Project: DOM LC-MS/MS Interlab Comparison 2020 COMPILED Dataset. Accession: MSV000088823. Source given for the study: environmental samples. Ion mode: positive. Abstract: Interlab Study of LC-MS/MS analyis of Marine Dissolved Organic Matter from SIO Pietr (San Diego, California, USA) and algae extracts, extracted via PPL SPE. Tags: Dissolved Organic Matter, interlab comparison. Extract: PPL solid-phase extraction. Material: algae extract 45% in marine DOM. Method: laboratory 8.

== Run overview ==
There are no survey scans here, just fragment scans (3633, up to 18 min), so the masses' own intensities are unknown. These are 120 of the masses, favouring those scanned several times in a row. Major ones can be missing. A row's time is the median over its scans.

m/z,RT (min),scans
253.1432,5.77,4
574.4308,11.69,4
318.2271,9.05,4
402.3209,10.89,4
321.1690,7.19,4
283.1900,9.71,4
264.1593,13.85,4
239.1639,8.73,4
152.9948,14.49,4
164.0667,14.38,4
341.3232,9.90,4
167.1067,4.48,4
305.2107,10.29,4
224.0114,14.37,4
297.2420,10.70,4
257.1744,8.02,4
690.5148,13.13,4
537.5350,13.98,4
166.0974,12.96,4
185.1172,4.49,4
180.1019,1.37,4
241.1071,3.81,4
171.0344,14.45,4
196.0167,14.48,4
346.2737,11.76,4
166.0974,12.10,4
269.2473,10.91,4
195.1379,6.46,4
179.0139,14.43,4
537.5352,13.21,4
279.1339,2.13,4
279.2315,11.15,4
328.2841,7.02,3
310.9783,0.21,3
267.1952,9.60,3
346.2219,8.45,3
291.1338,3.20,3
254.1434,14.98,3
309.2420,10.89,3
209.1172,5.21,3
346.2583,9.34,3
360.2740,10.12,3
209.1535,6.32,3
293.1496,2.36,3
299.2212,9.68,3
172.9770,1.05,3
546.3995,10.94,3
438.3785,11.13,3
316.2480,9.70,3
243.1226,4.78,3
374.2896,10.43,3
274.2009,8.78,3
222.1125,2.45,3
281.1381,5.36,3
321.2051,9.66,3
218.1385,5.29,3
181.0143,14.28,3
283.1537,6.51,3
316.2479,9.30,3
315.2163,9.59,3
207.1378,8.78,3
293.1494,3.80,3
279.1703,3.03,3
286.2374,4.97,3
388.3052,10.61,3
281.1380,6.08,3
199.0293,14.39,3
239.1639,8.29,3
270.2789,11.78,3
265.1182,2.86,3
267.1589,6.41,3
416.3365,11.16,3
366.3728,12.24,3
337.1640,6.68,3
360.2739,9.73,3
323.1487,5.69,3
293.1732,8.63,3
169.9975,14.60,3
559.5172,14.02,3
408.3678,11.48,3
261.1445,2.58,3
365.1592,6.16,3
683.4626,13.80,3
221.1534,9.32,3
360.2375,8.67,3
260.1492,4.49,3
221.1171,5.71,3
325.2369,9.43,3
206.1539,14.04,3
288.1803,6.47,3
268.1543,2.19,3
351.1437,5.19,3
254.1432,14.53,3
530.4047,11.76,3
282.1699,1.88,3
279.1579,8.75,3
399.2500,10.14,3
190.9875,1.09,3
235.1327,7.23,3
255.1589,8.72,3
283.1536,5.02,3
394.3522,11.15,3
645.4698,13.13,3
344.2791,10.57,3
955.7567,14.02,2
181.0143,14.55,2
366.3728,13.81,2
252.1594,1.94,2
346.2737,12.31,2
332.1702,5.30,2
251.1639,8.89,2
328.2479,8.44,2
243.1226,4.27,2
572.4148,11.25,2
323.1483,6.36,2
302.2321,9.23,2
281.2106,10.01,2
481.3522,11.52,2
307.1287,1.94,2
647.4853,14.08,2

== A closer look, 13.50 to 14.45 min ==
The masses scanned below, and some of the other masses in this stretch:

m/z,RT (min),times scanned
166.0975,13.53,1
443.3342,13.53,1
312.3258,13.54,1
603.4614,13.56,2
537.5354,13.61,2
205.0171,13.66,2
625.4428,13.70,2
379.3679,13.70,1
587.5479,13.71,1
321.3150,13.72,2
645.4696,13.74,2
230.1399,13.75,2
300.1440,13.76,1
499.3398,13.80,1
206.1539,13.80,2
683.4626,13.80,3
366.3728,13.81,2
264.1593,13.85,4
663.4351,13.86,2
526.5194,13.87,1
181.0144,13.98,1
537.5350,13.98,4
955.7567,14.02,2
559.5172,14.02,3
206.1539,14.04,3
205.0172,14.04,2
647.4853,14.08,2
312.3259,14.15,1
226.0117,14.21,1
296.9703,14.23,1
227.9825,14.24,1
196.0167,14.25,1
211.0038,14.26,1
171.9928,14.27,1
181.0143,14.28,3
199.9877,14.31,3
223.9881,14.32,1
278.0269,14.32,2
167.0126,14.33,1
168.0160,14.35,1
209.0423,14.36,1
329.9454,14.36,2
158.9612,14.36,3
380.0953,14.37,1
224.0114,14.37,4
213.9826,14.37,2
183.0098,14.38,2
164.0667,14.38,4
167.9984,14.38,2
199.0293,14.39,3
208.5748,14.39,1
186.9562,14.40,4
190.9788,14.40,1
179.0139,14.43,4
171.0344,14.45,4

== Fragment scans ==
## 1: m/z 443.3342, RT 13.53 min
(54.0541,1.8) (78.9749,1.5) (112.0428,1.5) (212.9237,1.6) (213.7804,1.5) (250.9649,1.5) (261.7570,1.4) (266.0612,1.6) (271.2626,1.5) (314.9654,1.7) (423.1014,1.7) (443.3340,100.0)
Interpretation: Composition C23H48NaO6+; not identified further. This ion alone may not settle the call.

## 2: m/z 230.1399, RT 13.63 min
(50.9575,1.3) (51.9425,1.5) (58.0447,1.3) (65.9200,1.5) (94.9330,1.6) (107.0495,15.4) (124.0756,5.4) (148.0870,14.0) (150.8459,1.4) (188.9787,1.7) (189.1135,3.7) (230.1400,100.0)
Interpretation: Composition C12H16N5+; not identified further. This ion alone may not settle the call.

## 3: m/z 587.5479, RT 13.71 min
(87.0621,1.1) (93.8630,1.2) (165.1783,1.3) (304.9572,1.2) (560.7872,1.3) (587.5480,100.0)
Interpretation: Composition C36H72N2NaO2+; not identified further. This ion alone may not settle the call.

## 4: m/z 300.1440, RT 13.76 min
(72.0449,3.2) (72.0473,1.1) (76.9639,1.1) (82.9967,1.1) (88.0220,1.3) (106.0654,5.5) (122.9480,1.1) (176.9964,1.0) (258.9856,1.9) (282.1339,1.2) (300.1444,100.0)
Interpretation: Losses from the precursor: H2O to 282.1339. Low-mass fragments fit 106.0654 C7H8N+, 72.0449 C3H6NO+.

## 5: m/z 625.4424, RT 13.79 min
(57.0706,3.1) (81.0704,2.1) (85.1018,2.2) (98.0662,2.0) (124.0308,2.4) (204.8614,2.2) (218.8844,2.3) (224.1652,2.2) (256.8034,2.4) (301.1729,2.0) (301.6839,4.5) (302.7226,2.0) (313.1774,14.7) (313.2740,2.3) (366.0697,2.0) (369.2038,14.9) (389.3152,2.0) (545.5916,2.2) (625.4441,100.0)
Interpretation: Ion formula probably C37H62NaO6+. (p = 0.64).
Annotated peaks:
  m/z 57.0706 C4H9+
  m/z 81.0704 C6H9+
  m/z 85.1018 C6H13+
  m/z 313.1774 C18H26NaO3+
  m/z 313.2740 C19H37O3+
  m/z 369.2038 C21H30NaO4+
  m/z 625.4441 C37H62NaO6+ precursor

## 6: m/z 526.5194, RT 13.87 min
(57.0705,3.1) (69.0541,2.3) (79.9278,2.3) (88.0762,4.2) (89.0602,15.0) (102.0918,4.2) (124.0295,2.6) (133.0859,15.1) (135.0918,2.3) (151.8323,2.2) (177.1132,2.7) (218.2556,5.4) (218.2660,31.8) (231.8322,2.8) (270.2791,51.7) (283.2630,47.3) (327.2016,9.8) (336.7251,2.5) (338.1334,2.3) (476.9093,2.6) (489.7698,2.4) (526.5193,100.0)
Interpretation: Ion formula probably C33H68NO3+. (p = 0.77).
Annotated peaks:
  m/z 57.0705 C4H9+
  m/z 88.0762 C4H10NO+
  m/z 102.0918 C5H12NO+
  m/z 270.2791 C17H36NO+
  m/z 283.2630 C18H35O2+
  m/z 526.5193 C33H68NO3+ precursor

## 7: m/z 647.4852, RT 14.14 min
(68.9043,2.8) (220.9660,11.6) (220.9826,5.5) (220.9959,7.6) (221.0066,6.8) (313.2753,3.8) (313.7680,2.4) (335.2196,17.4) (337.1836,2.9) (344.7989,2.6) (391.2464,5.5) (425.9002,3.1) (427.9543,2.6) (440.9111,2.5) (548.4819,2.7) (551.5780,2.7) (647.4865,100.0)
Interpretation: Ion formula probably C37H68NaO7+.

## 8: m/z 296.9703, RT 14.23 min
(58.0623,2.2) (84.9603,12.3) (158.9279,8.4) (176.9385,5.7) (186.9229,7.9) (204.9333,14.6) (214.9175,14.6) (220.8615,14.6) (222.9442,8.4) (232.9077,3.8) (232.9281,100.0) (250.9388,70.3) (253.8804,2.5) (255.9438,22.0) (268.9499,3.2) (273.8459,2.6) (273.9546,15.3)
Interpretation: Reads as inorganic or metal-containing ion. (p = 0.80)

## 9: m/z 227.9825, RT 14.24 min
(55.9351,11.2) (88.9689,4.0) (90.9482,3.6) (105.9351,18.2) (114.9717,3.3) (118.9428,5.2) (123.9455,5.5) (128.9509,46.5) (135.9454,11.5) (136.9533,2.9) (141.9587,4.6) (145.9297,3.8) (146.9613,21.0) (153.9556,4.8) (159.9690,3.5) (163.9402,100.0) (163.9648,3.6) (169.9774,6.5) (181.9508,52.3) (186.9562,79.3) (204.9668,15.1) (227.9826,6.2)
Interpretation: Reads as inorganic or metal-containing ion. (p = 0.80)

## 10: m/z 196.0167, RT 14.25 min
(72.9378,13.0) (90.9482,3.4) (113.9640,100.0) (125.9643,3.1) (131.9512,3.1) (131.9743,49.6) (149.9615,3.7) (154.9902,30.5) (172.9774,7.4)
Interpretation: Reads as inorganic or metal-containing ion. (p = 0.80)

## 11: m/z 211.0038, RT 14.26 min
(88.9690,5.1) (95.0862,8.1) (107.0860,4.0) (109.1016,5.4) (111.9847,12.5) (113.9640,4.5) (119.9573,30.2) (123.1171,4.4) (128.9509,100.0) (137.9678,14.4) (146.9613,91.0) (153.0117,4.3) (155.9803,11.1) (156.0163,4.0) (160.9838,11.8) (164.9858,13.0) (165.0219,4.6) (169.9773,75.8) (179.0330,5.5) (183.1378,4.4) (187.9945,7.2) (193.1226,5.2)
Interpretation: Reads as inorganic or metal-containing ion. (p = 0.80)

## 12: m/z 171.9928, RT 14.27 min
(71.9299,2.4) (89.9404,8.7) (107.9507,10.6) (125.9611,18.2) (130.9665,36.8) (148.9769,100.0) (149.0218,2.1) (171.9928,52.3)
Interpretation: Reads as inorganic or metal-containing ion. (p = 0.80)

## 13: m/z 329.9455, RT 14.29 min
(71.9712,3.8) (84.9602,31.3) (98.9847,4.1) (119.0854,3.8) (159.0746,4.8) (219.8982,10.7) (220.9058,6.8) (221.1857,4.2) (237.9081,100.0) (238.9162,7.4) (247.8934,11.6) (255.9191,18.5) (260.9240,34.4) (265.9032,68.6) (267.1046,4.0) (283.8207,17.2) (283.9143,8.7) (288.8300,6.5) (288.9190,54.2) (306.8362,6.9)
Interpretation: Reads as inorganic or metal-containing ion. (p = 0.80)

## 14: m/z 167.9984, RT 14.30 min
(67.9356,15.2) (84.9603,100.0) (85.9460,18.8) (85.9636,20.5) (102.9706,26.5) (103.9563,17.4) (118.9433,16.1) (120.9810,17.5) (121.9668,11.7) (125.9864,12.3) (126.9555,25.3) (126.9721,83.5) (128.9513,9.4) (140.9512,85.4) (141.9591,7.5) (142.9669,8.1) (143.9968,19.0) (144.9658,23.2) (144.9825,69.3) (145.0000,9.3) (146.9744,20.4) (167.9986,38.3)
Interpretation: Reads as inorganic or metal-containing ion. (p = 0.80)

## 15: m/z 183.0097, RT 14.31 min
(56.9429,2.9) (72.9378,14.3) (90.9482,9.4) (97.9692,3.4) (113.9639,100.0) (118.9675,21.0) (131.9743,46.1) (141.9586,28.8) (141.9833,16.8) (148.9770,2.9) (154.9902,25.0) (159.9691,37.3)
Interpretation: Reads as inorganic or metal-containing ion. (p = 0.80)

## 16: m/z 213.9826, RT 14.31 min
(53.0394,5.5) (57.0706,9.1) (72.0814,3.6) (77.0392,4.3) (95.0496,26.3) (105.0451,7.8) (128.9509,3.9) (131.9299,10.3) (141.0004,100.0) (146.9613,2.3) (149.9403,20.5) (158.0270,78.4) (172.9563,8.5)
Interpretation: Reads as inorganic or metal-containing ion. This scan alone may not settle the call. (p = 0.78)

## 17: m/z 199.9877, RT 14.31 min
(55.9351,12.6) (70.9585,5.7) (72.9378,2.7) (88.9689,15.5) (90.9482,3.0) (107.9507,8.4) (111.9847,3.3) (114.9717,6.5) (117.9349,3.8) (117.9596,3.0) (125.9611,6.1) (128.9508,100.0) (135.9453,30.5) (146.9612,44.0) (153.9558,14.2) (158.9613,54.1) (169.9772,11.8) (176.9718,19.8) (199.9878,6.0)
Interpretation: Reads as inorganic or metal-containing ion. (p = 0.80)

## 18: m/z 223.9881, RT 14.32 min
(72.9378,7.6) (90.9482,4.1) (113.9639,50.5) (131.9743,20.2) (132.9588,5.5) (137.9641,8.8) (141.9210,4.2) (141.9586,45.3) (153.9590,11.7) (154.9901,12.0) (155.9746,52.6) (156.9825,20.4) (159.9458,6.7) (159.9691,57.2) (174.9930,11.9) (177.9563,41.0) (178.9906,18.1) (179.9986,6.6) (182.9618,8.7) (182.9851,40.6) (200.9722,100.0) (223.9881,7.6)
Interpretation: Reads as inorganic or metal-containing ion. (p = 0.80)

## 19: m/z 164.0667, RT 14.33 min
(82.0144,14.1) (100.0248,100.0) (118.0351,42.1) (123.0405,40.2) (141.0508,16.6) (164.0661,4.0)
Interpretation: Probably not a sample metabolite as such: magnesium adduct ion, MgC6H10N3O+. (p = 0.56)

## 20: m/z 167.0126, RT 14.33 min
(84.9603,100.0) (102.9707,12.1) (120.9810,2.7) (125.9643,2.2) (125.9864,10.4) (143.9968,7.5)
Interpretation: Reads as inorganic or metal-containing ion. (p = 0.80)

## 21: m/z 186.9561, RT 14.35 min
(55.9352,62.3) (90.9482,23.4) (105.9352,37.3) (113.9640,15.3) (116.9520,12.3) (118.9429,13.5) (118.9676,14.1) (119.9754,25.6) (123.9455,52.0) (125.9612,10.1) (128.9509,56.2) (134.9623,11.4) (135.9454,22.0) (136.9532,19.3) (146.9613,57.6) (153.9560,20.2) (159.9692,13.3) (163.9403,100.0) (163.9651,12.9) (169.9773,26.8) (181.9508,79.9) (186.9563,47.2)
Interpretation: Reads as inorganic or metal-containing ion. (p = 0.80)

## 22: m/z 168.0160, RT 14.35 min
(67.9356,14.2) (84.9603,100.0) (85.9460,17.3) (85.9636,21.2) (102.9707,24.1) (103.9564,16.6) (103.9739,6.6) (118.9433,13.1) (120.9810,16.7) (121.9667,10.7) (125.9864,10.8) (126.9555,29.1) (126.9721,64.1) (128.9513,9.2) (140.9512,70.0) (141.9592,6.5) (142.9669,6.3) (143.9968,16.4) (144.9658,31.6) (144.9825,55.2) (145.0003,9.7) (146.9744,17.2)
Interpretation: Reads as inorganic or metal-containing ion. (p = 0.80)

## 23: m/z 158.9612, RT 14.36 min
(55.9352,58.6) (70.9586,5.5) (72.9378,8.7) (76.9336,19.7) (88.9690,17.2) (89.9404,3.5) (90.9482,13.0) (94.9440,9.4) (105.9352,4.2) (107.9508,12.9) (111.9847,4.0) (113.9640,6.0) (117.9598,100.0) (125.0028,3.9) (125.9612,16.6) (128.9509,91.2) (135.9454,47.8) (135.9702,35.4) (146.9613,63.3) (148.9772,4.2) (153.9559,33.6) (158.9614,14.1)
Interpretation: Reads as inorganic or metal-containing ion. (p = 0.80)

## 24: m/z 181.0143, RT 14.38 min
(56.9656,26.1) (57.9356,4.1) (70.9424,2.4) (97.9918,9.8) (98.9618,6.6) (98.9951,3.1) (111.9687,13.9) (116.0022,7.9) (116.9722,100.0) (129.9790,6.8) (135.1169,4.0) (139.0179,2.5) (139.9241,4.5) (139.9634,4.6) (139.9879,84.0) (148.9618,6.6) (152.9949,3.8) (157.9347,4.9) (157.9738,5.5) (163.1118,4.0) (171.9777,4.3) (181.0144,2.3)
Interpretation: Reads as inorganic or metal-containing ion. (p = 0.80)

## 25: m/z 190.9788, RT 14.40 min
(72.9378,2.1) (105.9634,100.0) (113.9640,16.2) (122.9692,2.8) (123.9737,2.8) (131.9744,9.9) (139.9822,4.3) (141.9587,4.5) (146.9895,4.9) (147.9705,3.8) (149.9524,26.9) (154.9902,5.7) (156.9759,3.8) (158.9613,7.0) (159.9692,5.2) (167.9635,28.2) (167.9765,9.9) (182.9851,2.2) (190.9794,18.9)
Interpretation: Reads as inorganic or metal-containing ion. (p = 0.80)

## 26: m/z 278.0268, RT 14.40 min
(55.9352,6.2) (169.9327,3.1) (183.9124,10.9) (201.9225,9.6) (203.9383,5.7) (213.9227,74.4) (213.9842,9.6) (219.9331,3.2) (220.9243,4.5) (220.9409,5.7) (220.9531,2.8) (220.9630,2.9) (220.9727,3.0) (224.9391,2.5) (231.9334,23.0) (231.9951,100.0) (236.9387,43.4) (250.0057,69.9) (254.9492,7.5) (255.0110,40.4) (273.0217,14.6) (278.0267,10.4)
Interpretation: Reads as metal adduct ion. (p = 0.59)

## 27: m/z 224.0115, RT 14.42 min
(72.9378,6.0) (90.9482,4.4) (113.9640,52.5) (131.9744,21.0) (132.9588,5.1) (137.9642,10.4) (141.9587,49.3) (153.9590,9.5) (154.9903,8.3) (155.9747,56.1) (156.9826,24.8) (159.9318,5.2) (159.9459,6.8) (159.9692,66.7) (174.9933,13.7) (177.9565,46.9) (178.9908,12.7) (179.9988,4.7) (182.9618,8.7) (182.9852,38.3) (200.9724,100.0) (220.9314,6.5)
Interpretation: Reads as inorganic or metal-containing ion. (p = 0.80)

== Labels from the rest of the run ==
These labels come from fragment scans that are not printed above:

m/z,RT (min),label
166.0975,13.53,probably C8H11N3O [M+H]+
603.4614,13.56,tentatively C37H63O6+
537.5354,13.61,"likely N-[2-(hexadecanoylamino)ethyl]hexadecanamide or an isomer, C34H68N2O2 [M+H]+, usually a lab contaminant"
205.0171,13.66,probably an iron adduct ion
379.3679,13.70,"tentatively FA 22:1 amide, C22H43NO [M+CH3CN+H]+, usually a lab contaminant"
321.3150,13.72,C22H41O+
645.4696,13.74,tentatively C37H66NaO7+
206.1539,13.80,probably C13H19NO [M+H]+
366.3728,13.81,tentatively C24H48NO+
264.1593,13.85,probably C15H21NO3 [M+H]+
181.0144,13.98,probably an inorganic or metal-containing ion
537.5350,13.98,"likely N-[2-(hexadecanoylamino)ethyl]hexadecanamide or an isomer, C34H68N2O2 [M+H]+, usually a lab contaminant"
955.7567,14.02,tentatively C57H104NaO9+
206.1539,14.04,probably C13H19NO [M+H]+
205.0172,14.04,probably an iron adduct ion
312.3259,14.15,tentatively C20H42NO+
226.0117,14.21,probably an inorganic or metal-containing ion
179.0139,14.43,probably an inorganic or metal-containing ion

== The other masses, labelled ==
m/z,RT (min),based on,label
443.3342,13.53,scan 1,probably C23H48NaO6+
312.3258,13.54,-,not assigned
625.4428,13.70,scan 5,tentatively C37H62NaO6+
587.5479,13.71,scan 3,probably C36H72N2NaO2+
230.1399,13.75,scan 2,probably C12H16N5+
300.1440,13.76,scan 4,not assigned
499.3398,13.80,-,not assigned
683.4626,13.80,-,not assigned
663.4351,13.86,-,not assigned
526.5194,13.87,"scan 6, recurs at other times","tentatively C33H68NO3+ (perhaps background, or a peak's tail)"
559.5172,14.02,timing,"probably [M+Na]+ of the molecule that gives 537.5350 (likely N-[2-(hexadecanoylamino)ethyl]hexadecanamide or an isomer), usually a lab contaminant"
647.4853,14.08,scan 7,tentatively C37H68NaO7+
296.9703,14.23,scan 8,probably an inorganic or metal-containing ion
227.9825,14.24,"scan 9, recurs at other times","probably an inorganic or metal-containing ion (perhaps background, or a peak's tail)"
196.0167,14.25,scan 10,probably an inorganic or metal-containing ion
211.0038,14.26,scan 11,probably an inorganic or metal-containing ion
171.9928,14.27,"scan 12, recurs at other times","probably an inorganic or metal-containing ion (perhaps background, or a peak's tail)"
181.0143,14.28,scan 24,probably an inorganic or metal-containing ion
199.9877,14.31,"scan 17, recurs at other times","probably an inorganic or metal-containing ion (perhaps background, or a peak's tail)"
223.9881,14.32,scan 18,probably an inorganic or metal-containing ion
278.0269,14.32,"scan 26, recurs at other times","probably a metal adduct ion (perhaps background, or a peak's tail)"
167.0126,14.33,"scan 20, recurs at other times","probably an inorganic or metal-containing ion (perhaps background, or a peak's tail)"
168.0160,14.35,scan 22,probably an inorganic or metal-containing ion
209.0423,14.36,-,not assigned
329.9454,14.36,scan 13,probably an inorganic or metal-containing ion
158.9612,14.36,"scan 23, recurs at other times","probably an inorganic or metal-containing ion (perhaps background, or a peak's tail)"
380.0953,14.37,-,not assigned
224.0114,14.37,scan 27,probably an inorganic or metal-containing ion
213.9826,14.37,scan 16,probably an inorganic or metal-containing ion
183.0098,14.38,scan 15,probably an inorganic or metal-containing ion
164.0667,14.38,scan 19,probably a magnesium adduct ion
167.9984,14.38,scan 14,probably an inorganic or metal-containing ion
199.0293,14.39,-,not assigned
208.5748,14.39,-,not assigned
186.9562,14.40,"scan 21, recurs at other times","probably an inorganic or metal-containing ion (perhaps background, or a peak's tail)"
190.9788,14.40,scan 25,probably an inorganic or metal-containing ion
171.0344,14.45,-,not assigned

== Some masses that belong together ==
- At 13.98 min, 2 masses probably come from one molecule, likely N-[2-(hexadecanoylamino)ethyl]hexadecanamide or an isomer (C34H68N2O2), usually a lab contaminant: 537.5350 [M+H]+ and 559.5172 [M+Na]+.